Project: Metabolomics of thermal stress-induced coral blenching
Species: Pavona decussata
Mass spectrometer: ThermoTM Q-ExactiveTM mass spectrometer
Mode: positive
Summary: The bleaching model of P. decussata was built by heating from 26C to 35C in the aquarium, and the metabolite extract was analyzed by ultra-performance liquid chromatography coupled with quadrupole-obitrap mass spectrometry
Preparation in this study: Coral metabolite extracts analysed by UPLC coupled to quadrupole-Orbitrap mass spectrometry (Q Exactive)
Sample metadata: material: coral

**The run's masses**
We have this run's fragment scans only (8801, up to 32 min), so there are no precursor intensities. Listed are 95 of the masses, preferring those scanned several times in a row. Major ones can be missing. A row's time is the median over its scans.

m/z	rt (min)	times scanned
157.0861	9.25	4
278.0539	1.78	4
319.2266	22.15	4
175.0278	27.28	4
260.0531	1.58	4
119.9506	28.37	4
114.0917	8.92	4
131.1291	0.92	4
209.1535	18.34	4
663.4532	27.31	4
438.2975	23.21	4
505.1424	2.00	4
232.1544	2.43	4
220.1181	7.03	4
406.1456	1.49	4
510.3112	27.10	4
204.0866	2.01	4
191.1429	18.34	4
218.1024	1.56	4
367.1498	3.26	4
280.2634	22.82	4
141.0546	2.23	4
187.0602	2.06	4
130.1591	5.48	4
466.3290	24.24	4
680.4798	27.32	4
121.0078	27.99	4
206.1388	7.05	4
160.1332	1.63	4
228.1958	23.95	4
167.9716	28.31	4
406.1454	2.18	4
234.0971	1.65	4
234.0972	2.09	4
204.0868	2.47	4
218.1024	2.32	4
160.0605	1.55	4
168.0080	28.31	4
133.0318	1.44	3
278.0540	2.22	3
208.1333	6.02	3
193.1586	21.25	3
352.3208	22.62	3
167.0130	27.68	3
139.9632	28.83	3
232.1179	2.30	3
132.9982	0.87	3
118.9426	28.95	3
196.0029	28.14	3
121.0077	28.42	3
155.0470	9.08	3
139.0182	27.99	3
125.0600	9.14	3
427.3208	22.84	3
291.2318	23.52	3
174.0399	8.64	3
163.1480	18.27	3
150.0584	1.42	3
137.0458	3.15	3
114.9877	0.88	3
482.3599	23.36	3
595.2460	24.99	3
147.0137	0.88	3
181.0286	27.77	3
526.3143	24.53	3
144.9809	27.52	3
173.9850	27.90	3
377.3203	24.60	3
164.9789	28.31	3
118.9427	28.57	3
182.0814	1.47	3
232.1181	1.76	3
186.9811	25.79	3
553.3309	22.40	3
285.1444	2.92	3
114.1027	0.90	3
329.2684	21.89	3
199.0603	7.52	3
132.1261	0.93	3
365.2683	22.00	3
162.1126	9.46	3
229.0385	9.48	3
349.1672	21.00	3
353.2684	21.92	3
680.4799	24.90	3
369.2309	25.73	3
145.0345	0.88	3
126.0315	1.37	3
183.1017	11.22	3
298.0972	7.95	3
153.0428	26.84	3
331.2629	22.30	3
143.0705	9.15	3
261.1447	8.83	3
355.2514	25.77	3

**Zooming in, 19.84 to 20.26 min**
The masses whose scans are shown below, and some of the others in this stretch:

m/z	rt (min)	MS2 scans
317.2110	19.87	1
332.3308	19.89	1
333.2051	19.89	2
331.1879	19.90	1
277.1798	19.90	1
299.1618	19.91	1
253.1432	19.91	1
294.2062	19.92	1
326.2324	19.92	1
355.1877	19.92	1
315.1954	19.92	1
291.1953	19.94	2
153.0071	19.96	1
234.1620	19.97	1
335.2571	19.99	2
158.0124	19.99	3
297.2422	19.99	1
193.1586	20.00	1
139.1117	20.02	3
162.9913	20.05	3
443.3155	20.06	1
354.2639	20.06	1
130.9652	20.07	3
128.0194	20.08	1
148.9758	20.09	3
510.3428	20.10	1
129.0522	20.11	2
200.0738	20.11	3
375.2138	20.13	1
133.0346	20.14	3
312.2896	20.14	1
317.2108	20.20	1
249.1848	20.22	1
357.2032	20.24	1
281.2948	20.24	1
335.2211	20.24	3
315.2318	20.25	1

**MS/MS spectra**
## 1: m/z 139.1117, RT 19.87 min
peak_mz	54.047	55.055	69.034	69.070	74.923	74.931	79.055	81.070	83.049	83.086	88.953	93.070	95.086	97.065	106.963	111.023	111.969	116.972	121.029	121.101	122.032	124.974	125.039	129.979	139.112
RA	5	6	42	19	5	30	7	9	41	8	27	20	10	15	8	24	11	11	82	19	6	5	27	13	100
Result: The ion is C9H15O+.

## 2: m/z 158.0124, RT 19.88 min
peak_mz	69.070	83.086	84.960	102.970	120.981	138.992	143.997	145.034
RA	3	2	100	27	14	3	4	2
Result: Likely calcium adduct ion: CaC4H8NO3+. (p = 0.67)

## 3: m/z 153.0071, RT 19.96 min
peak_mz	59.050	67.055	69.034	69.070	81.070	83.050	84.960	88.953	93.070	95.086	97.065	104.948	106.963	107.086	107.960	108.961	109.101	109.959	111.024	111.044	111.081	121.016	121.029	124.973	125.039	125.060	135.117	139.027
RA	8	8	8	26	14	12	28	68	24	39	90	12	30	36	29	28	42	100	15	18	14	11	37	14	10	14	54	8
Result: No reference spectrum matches. No confident formula.

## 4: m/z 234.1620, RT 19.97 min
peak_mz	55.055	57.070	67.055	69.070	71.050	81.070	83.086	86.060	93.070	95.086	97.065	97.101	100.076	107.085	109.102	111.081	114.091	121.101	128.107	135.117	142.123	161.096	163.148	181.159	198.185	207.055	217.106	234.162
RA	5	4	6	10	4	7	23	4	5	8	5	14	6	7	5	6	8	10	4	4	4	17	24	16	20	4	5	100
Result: Best ion formula, uncertain: C12H25ClNO+. (p = 0.79).
Assigned peaks:
  55.055 = C4H7+
  57.070 = C4H9+
  67.055 = C5H7+
  69.070 = C5H9+
  71.050 = C4H7O+
  81.070 = C6H9+
  83.086 = C6H11+
  86.060 = C4H8NO+
  93.070 = C7H9+
  95.086 = C7H11+
  97.065 = C6H9O+
  97.101 = C7H13+
  100.076 = C5H10NO+
  107.085 = C8H11+
  109.102 = C8H13+
  111.081 = C7H11O+
  114.091 = C6H12NO+
  121.101 = C9H13+
  128.107 = C7H14NO+
  142.123 = C8H16NO+
  198.185 = C12H24NO+
  234.162 = precursor

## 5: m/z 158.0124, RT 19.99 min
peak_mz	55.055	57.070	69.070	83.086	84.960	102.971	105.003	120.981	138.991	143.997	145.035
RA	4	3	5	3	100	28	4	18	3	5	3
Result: Likely calcium adduct ion: CaC4H8NO3+. (p = 0.67)

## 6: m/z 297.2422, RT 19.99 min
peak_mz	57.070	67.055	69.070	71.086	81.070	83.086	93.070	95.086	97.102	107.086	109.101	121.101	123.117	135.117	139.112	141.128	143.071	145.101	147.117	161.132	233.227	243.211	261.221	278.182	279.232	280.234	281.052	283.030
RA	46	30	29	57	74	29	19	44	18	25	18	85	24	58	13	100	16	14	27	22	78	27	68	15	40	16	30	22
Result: The ion is C18H33O3+. (p = 1.00).
Assigned peaks:
  57.070 = C4H9+
  67.055 = C5H7+
  69.070 = C5H9+
  71.086 = C5H11+
  81.070 = C6H9+
  83.086 = C6H11+
  93.070 = C7H9+
  95.086 = C7H11+
  97.102 = C7H13+
  107.086 = C8H11+
  109.101 = C8H13+
  121.101 = C9H13+
  123.117 = C9H15+
  135.117 = C10H15+
  139.112 = C9H15O+
  141.128 = C9H17O+
  143.071 = C7H11O3+
  145.101 = C11H13+
  147.117 = C11H15+
  161.132 = C12H17+
  233.227 = C17H29+
  243.211 = C18H27+
  279.232 = C18H31O2+

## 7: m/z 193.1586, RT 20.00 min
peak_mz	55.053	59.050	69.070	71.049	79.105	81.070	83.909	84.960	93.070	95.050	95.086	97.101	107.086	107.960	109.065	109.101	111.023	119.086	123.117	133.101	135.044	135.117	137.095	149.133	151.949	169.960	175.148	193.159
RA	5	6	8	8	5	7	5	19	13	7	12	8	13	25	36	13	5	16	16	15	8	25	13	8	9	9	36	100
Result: The ion is C13H21O+. (p = 1.00).
Assigned peaks:
  59.050 = C3H7O+
  69.070 = C5H9+
  71.049 = C4H7O+
  81.070 = C6H9+
  93.070 = C7H9+
  95.050 = C6H7O+
  95.086 = C7H11+
  97.101 = C7H13+
  107.086 = C8H11+
  109.065 = C7H9O+
  109.101 = C8H13+
  119.086 = C9H11+
  123.117 = C9H15+
  133.101 = C10H13+
  135.117 = C10H15+
  137.095 = C9H13O+
  149.133 = C11H17+
  175.148 = C13H19+
  193.159 = precursor

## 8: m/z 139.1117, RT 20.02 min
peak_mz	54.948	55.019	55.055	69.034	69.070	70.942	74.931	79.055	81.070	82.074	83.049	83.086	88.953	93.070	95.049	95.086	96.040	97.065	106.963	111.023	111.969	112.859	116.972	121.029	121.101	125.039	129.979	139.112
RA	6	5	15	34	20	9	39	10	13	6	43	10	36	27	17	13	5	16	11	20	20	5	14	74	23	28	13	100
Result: The ion is C9H15O+.

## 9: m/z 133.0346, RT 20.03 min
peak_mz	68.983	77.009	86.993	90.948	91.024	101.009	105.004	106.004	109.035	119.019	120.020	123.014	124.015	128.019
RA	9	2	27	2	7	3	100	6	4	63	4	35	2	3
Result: Likely magnesium adduct ion: MgC3H9O4+. (p = 0.97)

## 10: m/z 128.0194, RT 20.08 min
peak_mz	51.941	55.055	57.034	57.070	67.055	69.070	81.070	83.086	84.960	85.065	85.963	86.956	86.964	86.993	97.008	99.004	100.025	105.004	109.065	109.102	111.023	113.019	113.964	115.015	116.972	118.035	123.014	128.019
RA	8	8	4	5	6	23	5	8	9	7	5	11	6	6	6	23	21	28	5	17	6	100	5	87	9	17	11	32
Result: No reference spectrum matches. No confident formula. Losses from the precursor: CO to 100.025.

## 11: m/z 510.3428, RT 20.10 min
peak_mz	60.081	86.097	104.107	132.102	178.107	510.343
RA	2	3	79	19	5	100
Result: [M+H]+ of C28H47NO7; probably LDGCC 18:4, CCC=CCC=CCC=CCC=CCCCCC(=O)OCC(O)COC(OCC[N+](C)(C)C)C(=O)[O-] or a near isomer. (p = 0.78). Class: Fatty Acyls.
Assigned peaks:
  104.107 = C5H14NO+
  132.102 = C6H14NO2+
  178.107 = C7H16NO4+
  510.343 = precursor

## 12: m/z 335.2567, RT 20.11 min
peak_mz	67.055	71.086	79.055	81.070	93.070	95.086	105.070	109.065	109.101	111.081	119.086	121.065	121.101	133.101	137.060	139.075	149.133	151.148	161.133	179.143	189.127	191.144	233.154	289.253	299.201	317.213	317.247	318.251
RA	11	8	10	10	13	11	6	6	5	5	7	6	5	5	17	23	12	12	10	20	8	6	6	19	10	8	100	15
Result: Best ion formula, uncertain: C21H35O3+. A better scan would help confirm this. (p = 0.82).
Assigned peaks:
  67.055 = C5H7+
  71.086 = C5H11+
  79.055 = C6H7+
  81.070 = C6H9+
  93.070 = C7H9+
  95.086 = C7H11+
  105.070 = C8H9+
  109.065 = C7H9O+
  109.101 = C8H13+
  111.081 = C7H11O+
  119.086 = C9H11+
  121.065 = C8H9O+
  121.101 = C9H13+
  133.101 = C10H13+
  137.060 = C8H9O2+
  139.075 = C8H11O2+
  149.133 = C11H17+
  151.148 = C11H19+
  161.133 = C12H17+
  179.143 = C12H19O+
  189.127 = C13H17O+
  191.144 = C13H19O+
  233.154 = C15H21O2+
  289.253 = C20H33O+
  317.247 = C21H33O2+

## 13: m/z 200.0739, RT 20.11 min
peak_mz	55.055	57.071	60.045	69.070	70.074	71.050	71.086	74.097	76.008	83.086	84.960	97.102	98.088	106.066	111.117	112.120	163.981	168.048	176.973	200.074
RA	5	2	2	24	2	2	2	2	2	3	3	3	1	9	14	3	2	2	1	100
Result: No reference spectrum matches. No confident formula. Low-mass fragments fit 106.066 C7H8N+, 97.102 C7H13+, 83.086 C6H11+, 74.097 C4H12N+, 71.086 C5H11+, 71.050 C4H7O+, 69.070 C5H9+, 60.045 C2H6NO+, 57.071 C4H9+, 55.055 C4H7+.

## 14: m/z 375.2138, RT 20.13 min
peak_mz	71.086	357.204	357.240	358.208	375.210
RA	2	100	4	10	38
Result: [M+Na]+ of C20H32O5; a weak lead is Prostaglandin E2, CCCCCC(O)C=CC1C(O)CC(=O)C1CC=CCCCC(=O)O or something close to it. (p = 0.60).
Assigned peaks:
  357.204 = C20H30NaO4+
Possible structures for C20H32O5 [M+Na]+ (probability):
  43% Prostaglandin E2, CCCCCC(O)C=CC1C(O)CC(=O)C1CC=CCCCC(=O)O
  28% PGI2, CCCCCC(O)C=CC1C(O)CC2OC(=CCCCC(=O)O)CC21
  10% Prostaglandin H2, CCCCCC(O)C=CC1C2CC(OO2)C1CC=CCCCC(=O)O
  19% something else

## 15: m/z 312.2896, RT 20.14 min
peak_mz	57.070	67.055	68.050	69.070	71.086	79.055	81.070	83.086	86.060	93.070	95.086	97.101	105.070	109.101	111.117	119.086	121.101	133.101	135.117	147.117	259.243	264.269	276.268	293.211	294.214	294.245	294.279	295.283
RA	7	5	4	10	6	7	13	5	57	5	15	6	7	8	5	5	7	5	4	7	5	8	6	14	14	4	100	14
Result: A weak lead: SPB 19:2;O2, C19H37NO2, [M+H]+. (p = 0.86).
Assigned peaks:
  57.070 = C4H9+
  67.055 = C5H7+
  69.070 = C5H9+
  71.086 = C5H11+
  79.055 = C6H7+
  81.070 = C6H9+
  83.086 = C6H11+
  86.060 = C4H8NO+
  93.070 = C7H9+
  95.086 = C7H11+
  97.101 = C7H13+
  105.070 = C8H9+
  109.101 = C8H13+
  111.117 = C8H15+
  119.086 = C9H11+
  121.101 = C9H13+
  133.101 = C10H13+
  135.117 = C10H15+
  147.117 = C11H15+
  259.243 = C19H31+
  264.269 = C18H34N+
  276.268 = C19H34N+
  294.279 = C19H36NO+

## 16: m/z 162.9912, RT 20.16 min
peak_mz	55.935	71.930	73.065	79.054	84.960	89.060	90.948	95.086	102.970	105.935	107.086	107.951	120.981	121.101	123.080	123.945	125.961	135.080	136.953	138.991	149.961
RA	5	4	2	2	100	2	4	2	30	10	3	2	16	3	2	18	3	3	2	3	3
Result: Likely inorganic or metal-containing ion. (p = 0.80)

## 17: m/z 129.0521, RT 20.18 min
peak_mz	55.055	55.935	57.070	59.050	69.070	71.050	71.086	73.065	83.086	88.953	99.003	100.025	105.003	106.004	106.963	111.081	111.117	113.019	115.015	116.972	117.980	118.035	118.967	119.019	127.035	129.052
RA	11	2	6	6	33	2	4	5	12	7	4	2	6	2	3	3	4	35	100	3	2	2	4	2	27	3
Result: Best ion formula, uncertain: C4H10NaO3+. The call may need more than this one scan. Some main peaks are unassigned, so the spectrum may be mixed.

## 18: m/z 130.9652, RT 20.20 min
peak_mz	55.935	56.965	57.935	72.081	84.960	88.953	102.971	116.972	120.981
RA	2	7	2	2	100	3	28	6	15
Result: Likely inorganic or metal-containing ion. (p = 0.80)

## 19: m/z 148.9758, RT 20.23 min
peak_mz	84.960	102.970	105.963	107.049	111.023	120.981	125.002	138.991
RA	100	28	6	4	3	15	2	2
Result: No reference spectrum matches. No confident formula. Losses from the precursor: CO to 120.981, CH2O2 to 102.970, CH2O2 + H2O to 84.960.

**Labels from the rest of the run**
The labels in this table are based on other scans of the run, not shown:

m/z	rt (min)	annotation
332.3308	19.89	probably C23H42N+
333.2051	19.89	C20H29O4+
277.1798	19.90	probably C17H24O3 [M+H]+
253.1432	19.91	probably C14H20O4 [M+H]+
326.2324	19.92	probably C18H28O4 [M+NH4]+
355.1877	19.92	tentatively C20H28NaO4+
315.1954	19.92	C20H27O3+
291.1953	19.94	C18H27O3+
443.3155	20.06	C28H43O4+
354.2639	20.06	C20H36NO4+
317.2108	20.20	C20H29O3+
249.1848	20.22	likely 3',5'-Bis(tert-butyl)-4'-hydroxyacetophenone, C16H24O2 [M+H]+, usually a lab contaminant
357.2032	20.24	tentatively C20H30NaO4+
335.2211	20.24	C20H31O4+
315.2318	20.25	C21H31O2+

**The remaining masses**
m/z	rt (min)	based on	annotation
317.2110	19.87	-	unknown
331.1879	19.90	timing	probably [M+Na]+ of the molecule that gives 326.2324 (C18H28O4)
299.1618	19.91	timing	probably [M+Na]+ of the molecule that gives 277.1798 (C17H24O3)
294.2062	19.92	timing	probably [M+NH4]+ of the molecule that gives 277.1798 (C17H24O3)
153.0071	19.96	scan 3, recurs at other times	unknown (perhaps background, or a peak's tail)
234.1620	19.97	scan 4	tentatively C12H25ClNO+
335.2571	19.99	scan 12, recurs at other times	tentatively C21H35O3+ (perhaps background, or a peak's tail)
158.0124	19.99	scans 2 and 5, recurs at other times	probably a calcium adduct ion (perhaps background, or a peak's tail)
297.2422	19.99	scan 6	C18H33O3+
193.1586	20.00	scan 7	C13H21O+
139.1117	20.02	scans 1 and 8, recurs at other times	probably C9H15O+ (perhaps background, or a peak's tail)
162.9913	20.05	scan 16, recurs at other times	probably an inorganic or metal-containing ion (perhaps background, or a peak's tail)
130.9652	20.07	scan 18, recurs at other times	probably an inorganic or metal-containing ion (perhaps background, or a peak's tail)
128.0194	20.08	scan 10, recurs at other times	unknown (perhaps background, or a peak's tail)
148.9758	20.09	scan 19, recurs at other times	unknown (perhaps background, or a peak's tail)
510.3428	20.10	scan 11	likely LDGCC 18:4 or an isomer, C28H47NO7 [M+H]+
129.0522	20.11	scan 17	tentatively C4H10NaO3+ (the spectrum may be mixed)
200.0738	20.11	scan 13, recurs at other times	unknown (perhaps background, or a peak's tail)
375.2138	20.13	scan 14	tentatively Prostaglandin E2 or an isomer, C20H32O5 [M+Na]+
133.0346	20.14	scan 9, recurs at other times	probably a magnesium adduct ion (perhaps background, or a peak's tail)
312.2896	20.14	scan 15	tentatively SPB 19:2;O2, C19H37NO2 [M+H]+
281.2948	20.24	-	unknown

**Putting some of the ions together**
- At 19.90 min, 3 masses probably come from one molecule, C17H24O3: 277.1798 [M+H]+, 299.1618 [M+Na]+ and 294.2062 [M+NH4]+.
- At 19.92 min, 2 masses probably come from one molecule, C18H28O4: 326.2324 [M+NH4]+ and 331.1879 [M+Na]+.